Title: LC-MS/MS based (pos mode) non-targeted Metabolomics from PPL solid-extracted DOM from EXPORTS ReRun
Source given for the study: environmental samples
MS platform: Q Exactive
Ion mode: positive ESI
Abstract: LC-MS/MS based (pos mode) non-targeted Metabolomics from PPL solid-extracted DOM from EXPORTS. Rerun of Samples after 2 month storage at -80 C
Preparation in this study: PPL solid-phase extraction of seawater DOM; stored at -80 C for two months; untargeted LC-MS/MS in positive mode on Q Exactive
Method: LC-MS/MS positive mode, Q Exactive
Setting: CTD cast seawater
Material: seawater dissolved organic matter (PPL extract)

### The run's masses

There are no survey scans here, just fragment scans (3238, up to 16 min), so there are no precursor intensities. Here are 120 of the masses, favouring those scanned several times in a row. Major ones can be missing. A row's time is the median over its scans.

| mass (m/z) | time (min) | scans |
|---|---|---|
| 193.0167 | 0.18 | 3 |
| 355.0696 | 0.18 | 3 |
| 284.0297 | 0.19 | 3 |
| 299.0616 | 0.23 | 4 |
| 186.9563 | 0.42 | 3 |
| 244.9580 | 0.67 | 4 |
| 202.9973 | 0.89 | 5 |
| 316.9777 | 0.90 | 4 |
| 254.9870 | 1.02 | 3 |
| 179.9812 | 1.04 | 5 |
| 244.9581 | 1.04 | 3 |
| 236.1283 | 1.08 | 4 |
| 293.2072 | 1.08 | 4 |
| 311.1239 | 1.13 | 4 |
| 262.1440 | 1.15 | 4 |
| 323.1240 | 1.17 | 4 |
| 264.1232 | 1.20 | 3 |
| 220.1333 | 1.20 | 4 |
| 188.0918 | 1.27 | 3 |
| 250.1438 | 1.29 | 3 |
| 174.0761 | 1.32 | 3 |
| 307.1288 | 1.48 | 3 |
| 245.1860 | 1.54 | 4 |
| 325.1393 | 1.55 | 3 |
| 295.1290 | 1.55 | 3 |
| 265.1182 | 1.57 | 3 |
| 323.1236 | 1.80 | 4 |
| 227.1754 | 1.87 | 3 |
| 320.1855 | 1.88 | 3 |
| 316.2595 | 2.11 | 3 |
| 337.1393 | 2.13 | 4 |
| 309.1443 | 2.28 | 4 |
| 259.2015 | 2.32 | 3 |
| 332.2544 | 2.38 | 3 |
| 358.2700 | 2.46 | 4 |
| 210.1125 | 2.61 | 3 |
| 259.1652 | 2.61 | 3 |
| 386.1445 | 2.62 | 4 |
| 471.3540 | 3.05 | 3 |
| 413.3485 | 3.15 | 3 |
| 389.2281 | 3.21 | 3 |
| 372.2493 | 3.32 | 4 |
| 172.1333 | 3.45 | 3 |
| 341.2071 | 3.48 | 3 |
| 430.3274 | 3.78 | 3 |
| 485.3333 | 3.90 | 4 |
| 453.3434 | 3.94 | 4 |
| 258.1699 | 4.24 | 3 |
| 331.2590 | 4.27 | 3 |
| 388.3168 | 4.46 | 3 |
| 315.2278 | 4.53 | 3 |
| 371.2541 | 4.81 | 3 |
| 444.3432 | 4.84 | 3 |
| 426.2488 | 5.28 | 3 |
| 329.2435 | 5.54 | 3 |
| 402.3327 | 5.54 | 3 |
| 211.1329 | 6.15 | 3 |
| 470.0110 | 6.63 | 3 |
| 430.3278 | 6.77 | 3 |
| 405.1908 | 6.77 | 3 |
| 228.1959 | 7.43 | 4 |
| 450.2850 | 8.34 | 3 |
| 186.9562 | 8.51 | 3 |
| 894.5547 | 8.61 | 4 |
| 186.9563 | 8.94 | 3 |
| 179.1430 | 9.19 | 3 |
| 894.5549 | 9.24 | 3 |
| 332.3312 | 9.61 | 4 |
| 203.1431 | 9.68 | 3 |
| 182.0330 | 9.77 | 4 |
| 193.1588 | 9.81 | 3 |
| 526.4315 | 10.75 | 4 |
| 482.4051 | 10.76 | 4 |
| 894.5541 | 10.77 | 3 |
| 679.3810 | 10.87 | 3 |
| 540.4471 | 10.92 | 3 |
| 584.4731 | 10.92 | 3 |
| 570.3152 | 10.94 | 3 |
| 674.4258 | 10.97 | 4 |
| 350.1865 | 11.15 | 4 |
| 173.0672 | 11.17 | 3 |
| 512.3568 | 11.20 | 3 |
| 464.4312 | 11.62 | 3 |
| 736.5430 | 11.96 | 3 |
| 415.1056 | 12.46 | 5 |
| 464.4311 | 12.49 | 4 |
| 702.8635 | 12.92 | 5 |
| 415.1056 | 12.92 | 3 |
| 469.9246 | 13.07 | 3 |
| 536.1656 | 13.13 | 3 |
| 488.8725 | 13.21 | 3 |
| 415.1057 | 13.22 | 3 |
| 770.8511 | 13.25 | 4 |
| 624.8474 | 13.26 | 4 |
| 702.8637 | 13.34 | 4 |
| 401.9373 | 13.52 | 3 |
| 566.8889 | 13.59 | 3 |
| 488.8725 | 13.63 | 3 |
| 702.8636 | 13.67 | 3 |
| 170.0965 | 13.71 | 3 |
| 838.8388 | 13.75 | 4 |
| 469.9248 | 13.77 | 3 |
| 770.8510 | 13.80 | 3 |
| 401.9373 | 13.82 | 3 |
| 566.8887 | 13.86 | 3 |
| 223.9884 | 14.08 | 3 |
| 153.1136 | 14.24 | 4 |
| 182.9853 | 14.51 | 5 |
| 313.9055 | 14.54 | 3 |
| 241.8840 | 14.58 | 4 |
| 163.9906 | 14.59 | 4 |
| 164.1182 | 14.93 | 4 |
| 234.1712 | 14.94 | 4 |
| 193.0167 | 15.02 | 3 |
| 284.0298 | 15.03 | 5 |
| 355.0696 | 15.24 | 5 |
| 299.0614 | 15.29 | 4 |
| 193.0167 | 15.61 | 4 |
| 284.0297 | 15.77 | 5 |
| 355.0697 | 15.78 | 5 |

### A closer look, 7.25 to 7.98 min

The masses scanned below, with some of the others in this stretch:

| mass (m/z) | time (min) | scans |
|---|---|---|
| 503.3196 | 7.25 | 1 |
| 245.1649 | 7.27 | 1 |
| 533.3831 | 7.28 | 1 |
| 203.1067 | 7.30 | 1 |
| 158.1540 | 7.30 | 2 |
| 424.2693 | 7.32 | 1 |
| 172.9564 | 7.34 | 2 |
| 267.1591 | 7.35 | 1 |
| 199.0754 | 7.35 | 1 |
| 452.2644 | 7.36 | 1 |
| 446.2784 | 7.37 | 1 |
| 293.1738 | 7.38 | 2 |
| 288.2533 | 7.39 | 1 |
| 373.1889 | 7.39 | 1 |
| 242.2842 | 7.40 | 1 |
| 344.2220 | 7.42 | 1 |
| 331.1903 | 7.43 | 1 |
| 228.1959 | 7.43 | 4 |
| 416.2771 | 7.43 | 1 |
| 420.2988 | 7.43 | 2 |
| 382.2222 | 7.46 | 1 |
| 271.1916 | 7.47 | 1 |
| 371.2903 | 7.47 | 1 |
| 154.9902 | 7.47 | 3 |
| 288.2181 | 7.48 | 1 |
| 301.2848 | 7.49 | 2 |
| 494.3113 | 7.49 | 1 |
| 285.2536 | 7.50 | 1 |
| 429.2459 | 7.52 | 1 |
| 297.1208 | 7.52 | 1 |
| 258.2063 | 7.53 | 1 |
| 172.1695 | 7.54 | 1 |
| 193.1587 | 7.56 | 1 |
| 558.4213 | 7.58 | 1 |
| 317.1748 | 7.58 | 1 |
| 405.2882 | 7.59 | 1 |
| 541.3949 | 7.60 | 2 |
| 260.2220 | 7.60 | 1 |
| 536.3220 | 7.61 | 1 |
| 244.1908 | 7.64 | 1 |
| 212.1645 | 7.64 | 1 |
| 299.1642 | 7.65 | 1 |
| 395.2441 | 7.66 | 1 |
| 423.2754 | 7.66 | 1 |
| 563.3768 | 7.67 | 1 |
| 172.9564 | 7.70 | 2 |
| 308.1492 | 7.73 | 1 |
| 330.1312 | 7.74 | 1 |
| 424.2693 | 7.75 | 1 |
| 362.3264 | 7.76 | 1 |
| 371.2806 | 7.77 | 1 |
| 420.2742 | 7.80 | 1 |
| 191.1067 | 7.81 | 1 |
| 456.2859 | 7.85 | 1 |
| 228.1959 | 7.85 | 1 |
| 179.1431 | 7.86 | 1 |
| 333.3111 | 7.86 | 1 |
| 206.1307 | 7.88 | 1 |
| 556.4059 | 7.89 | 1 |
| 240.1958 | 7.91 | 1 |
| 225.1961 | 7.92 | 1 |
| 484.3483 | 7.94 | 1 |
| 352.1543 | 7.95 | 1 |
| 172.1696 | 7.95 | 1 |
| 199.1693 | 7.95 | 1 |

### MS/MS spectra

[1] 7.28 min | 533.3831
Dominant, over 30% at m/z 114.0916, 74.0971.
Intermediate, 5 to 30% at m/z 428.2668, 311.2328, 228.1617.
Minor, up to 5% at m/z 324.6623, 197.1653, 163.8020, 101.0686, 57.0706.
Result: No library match. No confident formula. Fragments with one fitting formula: 114.0916 C6H12NO+, 74.0971 C4H12N+.

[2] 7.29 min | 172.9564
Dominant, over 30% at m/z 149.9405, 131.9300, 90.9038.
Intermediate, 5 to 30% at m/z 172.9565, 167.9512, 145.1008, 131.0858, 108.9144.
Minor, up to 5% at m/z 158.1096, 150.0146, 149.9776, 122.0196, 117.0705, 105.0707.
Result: Likely inorganic or metal-containing ion.

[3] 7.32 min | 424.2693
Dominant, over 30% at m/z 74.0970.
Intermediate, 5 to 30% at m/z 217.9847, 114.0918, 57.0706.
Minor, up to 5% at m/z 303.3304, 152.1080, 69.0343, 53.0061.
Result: Best ion formula, uncertain: C23H38NO6+.
Annotated peaks:
57.0706 C4H9+
74.0970 C4H12N+
114.0918 C6H12NO+

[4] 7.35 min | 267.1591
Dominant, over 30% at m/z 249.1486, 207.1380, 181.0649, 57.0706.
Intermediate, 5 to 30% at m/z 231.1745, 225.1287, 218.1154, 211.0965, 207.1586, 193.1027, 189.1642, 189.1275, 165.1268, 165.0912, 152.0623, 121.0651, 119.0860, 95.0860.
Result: Likely formula C15H22O4 ([M+H]+, ion C15H23O4+).
Annotated peaks:
57.0706 C4H9+
95.0860 C7H11+
119.0860 C9H11+
121.0651 C8H9O+
152.0623 C12H8+•
165.0912 C10H13O2+
189.1275 C13H17O+ loss of C2H6O3
189.1642 C14H21+ loss of CH2O4
207.1380 C13H19O2+ loss of C2H4O2
211.0965 C11H15O4+ loss of C4H8
249.1486 C15H21O3+ loss of H2O

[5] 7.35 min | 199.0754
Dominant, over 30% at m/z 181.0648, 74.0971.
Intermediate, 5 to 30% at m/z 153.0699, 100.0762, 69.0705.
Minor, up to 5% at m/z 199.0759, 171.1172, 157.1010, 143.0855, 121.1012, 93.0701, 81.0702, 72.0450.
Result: Likely formula C13H10O2 ([M+H]+, ion C13H11O2+).
Ranked candidates for C13H10O2 [M+H]+:
0.05 Xanthydrol, OC1c2ccccc2Oc2ccccc21
0.04 4-phenylbenzoic-acid, O=C(O)c1ccc(-c2ccccc2)cc1
0.03 2-phenylbenzoic acid, O=C(O)c1ccccc1-c1ccccc1
0.88 none of these
Annotated peaks:
153.0699 C12H9+ loss of CH2O2
181.0648 C13H9O+ loss of H2O
199.0759 C13H11O2+ precursor

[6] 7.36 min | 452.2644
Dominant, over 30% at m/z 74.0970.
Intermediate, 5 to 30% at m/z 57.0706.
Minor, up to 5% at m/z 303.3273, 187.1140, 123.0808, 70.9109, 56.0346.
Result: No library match. Tentative formulas, best first: C24H38NO7+ 0.48. Fragments with one fitting formula: 74.0970 C4H12N+.

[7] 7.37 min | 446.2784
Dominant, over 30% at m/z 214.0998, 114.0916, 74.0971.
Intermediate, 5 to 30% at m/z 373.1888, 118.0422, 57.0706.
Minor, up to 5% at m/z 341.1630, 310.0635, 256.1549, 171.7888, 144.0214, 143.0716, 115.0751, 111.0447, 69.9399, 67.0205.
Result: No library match. No confident formula. Fragments with one fitting formula: 114.0916 C6H12NO+, 74.0971 C4H12N+.

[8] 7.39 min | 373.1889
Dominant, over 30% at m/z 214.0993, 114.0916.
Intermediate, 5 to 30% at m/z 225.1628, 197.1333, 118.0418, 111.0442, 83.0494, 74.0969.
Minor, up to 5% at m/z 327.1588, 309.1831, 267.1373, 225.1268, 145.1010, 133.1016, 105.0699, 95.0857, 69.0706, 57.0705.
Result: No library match. No confident formula. Fragments with one fitting formula: 114.0916 C6H12NO+, 111.0442 C6H7O2+, 83.0494 C5H7O+, 74.0969 C4H12N+.

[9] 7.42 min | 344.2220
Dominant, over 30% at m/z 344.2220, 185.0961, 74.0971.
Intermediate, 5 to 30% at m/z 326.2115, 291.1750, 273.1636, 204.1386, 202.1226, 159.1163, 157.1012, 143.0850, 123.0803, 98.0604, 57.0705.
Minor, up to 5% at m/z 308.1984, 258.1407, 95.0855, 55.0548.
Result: Best ion formula, uncertain: C21H30NO3+.
Annotated peaks:
55.0548 C4H7+
57.0705 C4H9+
74.0971 C4H12N+
98.0604 C5H8NO+
123.0803 C8H11O+
143.0850 C11H11+
157.1012 C12H13+
159.1163 C12H15+
185.0961 C13H13O+
202.1226 C13H16NO+
204.1386 C13H18NO+
273.1636 C21H21+
291.1750 C21H23O+ loss of 2 H2O + NH3
326.2115 C21H28NO2+ loss of H2O
344.2220 C21H30NO3+ precursor

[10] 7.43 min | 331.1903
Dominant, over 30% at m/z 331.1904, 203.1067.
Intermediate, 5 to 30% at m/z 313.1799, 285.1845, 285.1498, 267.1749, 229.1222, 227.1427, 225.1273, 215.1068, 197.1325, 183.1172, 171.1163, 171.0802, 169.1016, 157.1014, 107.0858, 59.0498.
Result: Likely 15-Hydroxy-7-oxodehydroabietic acid, CC(C)(O)c1ccc2c(c1)C(=O)CC1C(C)(C(=O)O)CCCC21C (C20H26O4, [M+H]+).
Ranked candidates for C20H26O4 [M+H]+:
0.75 15-Hydroxy-7-oxodehydroabietic acid, CC(C)(O)c1ccc2c(c1)C(=O)CC1C(C)(C(=O)O)CCCC21C
0.03 CC(CO)c1ccc2c(c1)C(=O)CC1C(C)(C(=O)O)CCCC21C (in silico)
0.22 none of these
Annotated peaks:
59.0498 C3H7O+
107.0858 C8H11+
157.1014 C12H13+
169.1016 C13H13+
171.0802 C12H11O+
183.1172 C14H15+
197.1325 C15H17+
203.1067 C13H15O2+
215.1068 C14H15O2+
225.1273 C16H17O+
229.1222 C15H17O2+
267.1749 C19H23O+ loss of CH2O2 + H2O
285.1498 C18H21O3+ loss of C2H6O
313.1799 C20H25O3+ loss of H2O
331.1904 C20H27O4+ precursor

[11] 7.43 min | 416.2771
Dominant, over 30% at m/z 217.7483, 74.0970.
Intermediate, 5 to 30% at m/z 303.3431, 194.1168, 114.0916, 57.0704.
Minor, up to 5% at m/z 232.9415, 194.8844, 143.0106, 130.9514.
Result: Composition C18H43NO7P+; not identified further. Likely class: Organic phosphoric acids and derivatives. This scan alone may not settle the call.
Annotated peaks:
57.0704 C4H9+
143.0106 C2H8O5P+

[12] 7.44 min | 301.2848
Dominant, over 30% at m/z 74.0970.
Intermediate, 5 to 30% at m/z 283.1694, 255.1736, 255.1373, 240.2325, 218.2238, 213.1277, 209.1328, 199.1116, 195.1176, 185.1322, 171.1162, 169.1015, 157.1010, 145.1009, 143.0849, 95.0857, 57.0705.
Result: Best ion formula, uncertain: C17H37N2O2+. This scan alone may not settle the call.
Annotated peaks:
57.0705 C4H9+
74.0970 C4H12N+
95.0857 C7H11+
145.1009 C11H13+
240.2325 C15H30NO+ loss of C2H7NO

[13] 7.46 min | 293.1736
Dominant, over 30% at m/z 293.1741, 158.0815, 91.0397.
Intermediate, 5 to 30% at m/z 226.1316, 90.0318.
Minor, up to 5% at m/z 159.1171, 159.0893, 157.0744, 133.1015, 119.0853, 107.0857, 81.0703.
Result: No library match. No confident formula. Fragments with one fitting formula: 91.0397 C3H7O3+.

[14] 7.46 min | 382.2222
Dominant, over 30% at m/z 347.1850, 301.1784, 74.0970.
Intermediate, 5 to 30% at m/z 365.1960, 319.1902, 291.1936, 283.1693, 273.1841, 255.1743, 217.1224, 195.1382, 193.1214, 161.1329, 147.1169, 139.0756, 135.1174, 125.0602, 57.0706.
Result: Composition C20H32NO6+; not identified further.

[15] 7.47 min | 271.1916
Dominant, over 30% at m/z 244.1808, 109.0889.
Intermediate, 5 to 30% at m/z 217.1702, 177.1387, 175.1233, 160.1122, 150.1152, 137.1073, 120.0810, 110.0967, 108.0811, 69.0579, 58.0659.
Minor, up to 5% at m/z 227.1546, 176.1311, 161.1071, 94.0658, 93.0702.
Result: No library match. No confident formula. Mass differences fit HCN to 244.1808. Fragments with one fitting formula: 160.1122 C11H14N+, 137.1073 C8H13N2+, 120.0810 C8H10N+, 110.0967 C7H12N+, 108.0811 C7H10N+.

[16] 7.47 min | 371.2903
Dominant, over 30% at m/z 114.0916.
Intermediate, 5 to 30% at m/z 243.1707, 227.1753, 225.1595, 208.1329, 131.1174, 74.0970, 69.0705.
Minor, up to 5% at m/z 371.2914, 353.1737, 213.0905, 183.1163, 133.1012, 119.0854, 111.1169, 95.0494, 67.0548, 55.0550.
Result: Composition C20H39N2O4+; not identified further.
Annotated peaks:
67.0548 C5H7+
69.0705 C5H9+
74.0970 C4H12N+
114.0916 C6H12NO+
131.1174 C6H15N2O+
225.1595 C12H21N2O2+
227.1753 C12H23N2O2+
243.1707 C12H23N2O3+
371.2914 C20H39N2O4+ precursor

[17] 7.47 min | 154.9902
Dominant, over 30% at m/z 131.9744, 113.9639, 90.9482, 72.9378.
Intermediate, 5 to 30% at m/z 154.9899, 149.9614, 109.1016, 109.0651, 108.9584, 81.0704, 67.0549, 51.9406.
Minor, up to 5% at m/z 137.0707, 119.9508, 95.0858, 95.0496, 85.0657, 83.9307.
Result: Likely inorganic or metal-containing ion.

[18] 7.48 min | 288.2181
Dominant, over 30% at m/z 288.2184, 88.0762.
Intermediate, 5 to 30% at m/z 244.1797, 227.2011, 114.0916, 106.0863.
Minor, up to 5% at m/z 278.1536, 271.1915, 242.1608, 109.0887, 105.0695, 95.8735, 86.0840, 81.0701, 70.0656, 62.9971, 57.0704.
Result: Best ion formula, uncertain: C15H30NO4+.
Annotated peaks:
57.0704 C4H9+
70.0656 C4H8N+
81.0701 C6H9+
88.0762 C4H10NO+
105.0695 C8H9+
106.0863 C4H12NO2+
114.0916 C6H12NO+
227.2011 C14H27O2+ loss of CH3NO2
271.1915 C15H27O4+ loss of NH3
288.2184 C15H30NO4+ precursor

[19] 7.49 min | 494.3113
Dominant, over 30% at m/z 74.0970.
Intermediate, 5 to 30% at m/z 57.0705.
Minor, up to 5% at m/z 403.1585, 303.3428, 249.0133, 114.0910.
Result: Best ion formula, uncertain: C27H44NO7+. This ion alone may not settle the call.
Annotated peaks:
57.0705 C4H9+
74.0970 C4H12N+

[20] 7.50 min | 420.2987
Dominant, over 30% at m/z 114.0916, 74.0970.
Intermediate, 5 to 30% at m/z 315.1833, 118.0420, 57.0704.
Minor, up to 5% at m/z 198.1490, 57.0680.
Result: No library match. No confident formula. Fragments with one fitting formula: 114.0916 C6H12NO+, 74.0970 C4H12N+, 57.0704 C4H9+.

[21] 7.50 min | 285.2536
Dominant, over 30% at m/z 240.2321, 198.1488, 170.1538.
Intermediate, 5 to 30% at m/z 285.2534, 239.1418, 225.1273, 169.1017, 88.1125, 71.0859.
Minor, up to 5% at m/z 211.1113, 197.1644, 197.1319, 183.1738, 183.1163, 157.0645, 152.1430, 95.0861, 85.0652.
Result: Tentatively N,N'-dipentylhexanediamide, CCCCCNC(=O)CCCCC(=O)NCCCCC or a related isomer (C16H32N2O2, [M+H]+). Likely class: Fatty Acyls.
Ranked candidates for C16H32N2O2 [M+H]+:
0.41 N,N'-dipentylhexanediamide, CCCCCNC(=O)CCCCC(=O)NCCCCC
0.59 none of these
Annotated peaks:
71.0859 C5H11+
85.0652 C5H9O+
88.1125 C5H14N+
170.1538 C10H20NO+
198.1488 C11H20NO2+ loss of C5H13N
240.2321 C15H30NO+ loss of CH3NO
285.2534 C16H33N2O2+ precursor

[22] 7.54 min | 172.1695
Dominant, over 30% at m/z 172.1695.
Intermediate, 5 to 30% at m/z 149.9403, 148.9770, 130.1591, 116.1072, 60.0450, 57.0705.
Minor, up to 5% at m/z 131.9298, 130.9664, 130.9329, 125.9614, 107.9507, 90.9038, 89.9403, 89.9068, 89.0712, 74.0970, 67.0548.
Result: Tentatively N,N-Dibutylacetamide, CCCCN(CCCC)C(C)=O (C10H21NO, [M+H]+). Likely class: Carboxylic acids and derivatives.
Ranked candidates for C10H21NO [M+H]+:
0.67 N,N-Dibutylacetamide, CCCCN(CCCC)C(C)=O
0.33 none of these
Annotated peaks:
57.0705 C4H9+
60.0450 C2H6NO+
74.0970 C4H12N+ loss of C6H10O
116.1072 C6H14NO+ loss of C4H8
130.1591 C8H20N+ loss of C2H2O
172.1695 C10H22NO+ precursor

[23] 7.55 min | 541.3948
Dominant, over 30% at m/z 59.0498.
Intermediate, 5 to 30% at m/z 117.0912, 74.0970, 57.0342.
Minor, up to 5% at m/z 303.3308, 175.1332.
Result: PPG (9), C27H56O10, [M+H]+, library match (level 2). SMILES CC(O)COC(C)COC(C)COC(C)COC(C)COC(C)COC(C)COC(C)COC(C)CO. Compound class: Organooxygen compounds.
Annotated peaks:
57.0342 C3H5O+
59.0498 C3H7O+
117.0912 C6H13O2+
175.1332 C9H19O3+

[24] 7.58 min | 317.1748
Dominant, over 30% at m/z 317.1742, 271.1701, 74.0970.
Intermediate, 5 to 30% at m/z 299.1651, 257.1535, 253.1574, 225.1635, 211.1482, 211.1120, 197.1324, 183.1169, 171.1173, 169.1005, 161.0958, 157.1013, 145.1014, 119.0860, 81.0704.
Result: Composition C19H25O4+; not identified further.
Annotated peaks:
81.0704 C6H9+
119.0860 C9H11+
145.1014 C11H13+
157.1013 C12H13+
161.0958 C11H13O+
171.1173 C13H15+
183.1169 C14H15+
197.1324 C15H17+
211.1120 C15H15O+
211.1482 C16H19+
225.1635 C17H21+ loss of C2H4O4
257.1535 C17H21O2+ loss of C2H4O2
271.1701 C18H23O2+ loss of CH2O2
299.1651 C19H23O3+ loss of H2O
317.1742 C19H25O4+ precursor

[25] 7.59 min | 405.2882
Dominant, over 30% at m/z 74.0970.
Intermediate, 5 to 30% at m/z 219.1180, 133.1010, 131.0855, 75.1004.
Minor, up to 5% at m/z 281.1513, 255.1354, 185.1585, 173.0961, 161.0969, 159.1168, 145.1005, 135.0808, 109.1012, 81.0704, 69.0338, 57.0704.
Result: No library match. No confident formula. Fragments with one fitting formula: 131.0855 C10H11+, 74.0970 C4H12N+.

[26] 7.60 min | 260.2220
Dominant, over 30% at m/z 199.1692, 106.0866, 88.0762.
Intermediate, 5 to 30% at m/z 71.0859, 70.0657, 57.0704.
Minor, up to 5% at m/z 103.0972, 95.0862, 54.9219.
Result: Likely N,N-bis(2-hydroxyethyl)decanamide, CCCCCCCCCC(=O)N(CCO)CCO (C14H29NO3, [M+H]+). Likely class: Fatty Acyls.
Ranked candidates for C14H29NO3 [M+H]+:
0.76 N,N-bis(2-hydroxyethyl)decanamide, CCCCCCCCCC(=O)N(CCO)CCO
0.24 none of these
Annotated peaks:
57.0704 C4H9+ from *CCCC
70.0657 C4H8N+
71.0859 C5H11+ from *CCCCC
88.0762 C4H10NO+
106.0866 C4H12NO2+ from *N(CCO)CCO
199.1692 C12H23O2+ loss of C2H7NO

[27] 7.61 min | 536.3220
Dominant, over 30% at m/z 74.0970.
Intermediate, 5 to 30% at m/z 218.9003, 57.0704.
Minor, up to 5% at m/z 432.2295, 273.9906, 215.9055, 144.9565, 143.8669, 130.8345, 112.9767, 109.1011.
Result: Best ion formula, uncertain: C29H46NO8+.
Annotated peaks:
57.0704 C4H9+
74.0970 C4H12N+

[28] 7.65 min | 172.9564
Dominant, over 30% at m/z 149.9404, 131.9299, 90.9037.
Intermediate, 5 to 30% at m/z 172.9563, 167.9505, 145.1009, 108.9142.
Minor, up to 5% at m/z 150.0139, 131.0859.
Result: Likely inorganic or metal-containing ion.

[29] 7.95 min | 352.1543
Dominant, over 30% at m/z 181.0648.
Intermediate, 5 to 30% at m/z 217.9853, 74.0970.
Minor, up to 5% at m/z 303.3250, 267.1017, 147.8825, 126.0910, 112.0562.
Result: Composition C21H22NO4+; not identified further.
Annotated peaks:
74.0970 C4H12N+
181.0648 C13H9O+

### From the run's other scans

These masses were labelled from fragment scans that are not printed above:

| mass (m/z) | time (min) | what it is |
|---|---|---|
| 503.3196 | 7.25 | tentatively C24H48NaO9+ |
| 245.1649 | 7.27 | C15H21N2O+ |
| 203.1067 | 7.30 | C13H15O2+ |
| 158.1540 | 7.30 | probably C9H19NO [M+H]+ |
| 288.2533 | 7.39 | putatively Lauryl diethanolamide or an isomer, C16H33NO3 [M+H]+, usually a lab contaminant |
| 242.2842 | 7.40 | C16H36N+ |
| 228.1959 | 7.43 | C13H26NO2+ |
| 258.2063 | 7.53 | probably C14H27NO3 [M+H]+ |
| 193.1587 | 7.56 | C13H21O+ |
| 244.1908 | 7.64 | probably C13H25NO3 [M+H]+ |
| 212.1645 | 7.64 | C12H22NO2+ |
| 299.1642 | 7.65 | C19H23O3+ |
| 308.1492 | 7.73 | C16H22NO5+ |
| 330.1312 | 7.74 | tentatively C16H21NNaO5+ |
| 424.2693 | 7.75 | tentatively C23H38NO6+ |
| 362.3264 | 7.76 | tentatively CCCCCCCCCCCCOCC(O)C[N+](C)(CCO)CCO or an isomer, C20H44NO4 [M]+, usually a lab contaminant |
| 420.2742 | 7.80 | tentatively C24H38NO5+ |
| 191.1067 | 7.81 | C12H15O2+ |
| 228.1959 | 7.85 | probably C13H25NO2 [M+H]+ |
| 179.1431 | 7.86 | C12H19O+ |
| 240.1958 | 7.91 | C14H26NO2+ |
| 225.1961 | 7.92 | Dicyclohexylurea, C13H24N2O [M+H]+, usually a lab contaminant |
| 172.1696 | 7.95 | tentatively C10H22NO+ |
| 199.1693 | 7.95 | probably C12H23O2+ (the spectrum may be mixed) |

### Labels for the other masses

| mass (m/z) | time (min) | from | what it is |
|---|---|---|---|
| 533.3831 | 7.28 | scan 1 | no label |
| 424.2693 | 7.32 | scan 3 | tentatively C23H38NO6+ |
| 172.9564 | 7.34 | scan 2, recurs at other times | probably an inorganic or metal-containing ion (perhaps background, or a peak's tail) |
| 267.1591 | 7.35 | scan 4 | probably C15H22O4 [M+H]+ |
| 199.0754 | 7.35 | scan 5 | probably C13H10O2 [M+H]+ |
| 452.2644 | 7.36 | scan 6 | no label |
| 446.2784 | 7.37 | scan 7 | no label |
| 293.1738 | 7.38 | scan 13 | no label |
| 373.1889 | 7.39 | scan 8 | no label |
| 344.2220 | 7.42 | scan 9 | tentatively C21H30NO3+ |
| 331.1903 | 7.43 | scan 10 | likely 15-Hydroxy-7-oxodehydroabietic acid, C20H26O4 [M+H]+ |
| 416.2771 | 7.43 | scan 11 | probably C18H43NO7P+ |
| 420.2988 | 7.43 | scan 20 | no label |
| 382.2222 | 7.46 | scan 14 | probably C20H32NO6+ |
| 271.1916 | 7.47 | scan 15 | no label |
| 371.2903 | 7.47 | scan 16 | C20H39N2O4+ |
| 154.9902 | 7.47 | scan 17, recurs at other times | probably an inorganic or metal-containing ion (perhaps background, or a peak's tail) |
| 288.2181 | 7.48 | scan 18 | tentatively C15H30NO4+ |
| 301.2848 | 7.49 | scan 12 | tentatively C17H37N2O2+ |
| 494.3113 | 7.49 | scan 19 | tentatively C27H44NO7+ |
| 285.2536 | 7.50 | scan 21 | tentatively N,N'-dipentylhexanediamide or an isomer, C16H32N2O2 [M+H]+, usually a lab contaminant |
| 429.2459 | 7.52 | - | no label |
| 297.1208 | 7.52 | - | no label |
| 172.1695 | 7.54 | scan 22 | tentatively N,N-Dibutylacetamide, C10H21NO [M+H]+, usually a lab contaminant |
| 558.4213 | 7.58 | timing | probably [M+NH4]+ of the molecule that gives 541.3949 (putatively PPG (9)), usually a lab contaminant |
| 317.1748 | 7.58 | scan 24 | C19H25O4+ |
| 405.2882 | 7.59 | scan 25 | no label |
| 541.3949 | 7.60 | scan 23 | putatively PPG (9), C27H56O10 [M+H]+, usually a lab contaminant |
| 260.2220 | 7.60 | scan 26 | likely N,N-bis(2-hydroxyethyl)decanamide, C14H29NO3 [M+H]+, usually a lab contaminant |
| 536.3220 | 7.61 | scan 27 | tentatively C29H46NO8+ |
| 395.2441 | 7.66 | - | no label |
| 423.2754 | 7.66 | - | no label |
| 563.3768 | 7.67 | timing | probably [M+Na]+ of the molecule that gives 541.3949 (putatively PPG (9)), usually a lab contaminant |
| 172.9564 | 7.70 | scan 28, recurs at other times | probably an inorganic or metal-containing ion (perhaps background, or a peak's tail) |
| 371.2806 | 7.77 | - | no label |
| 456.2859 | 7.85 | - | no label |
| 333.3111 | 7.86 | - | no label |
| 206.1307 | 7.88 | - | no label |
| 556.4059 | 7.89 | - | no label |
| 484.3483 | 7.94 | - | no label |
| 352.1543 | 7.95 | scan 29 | C21H22NO4+ |

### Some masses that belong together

- At 7.60 min, 3 masses probably come from one molecule, putatively PPG (9) (C27H56O10), usually a lab contaminant: 541.3949 [M+H]+, 563.3768 [M+Na]+ and 558.4213 [M+NH4]+.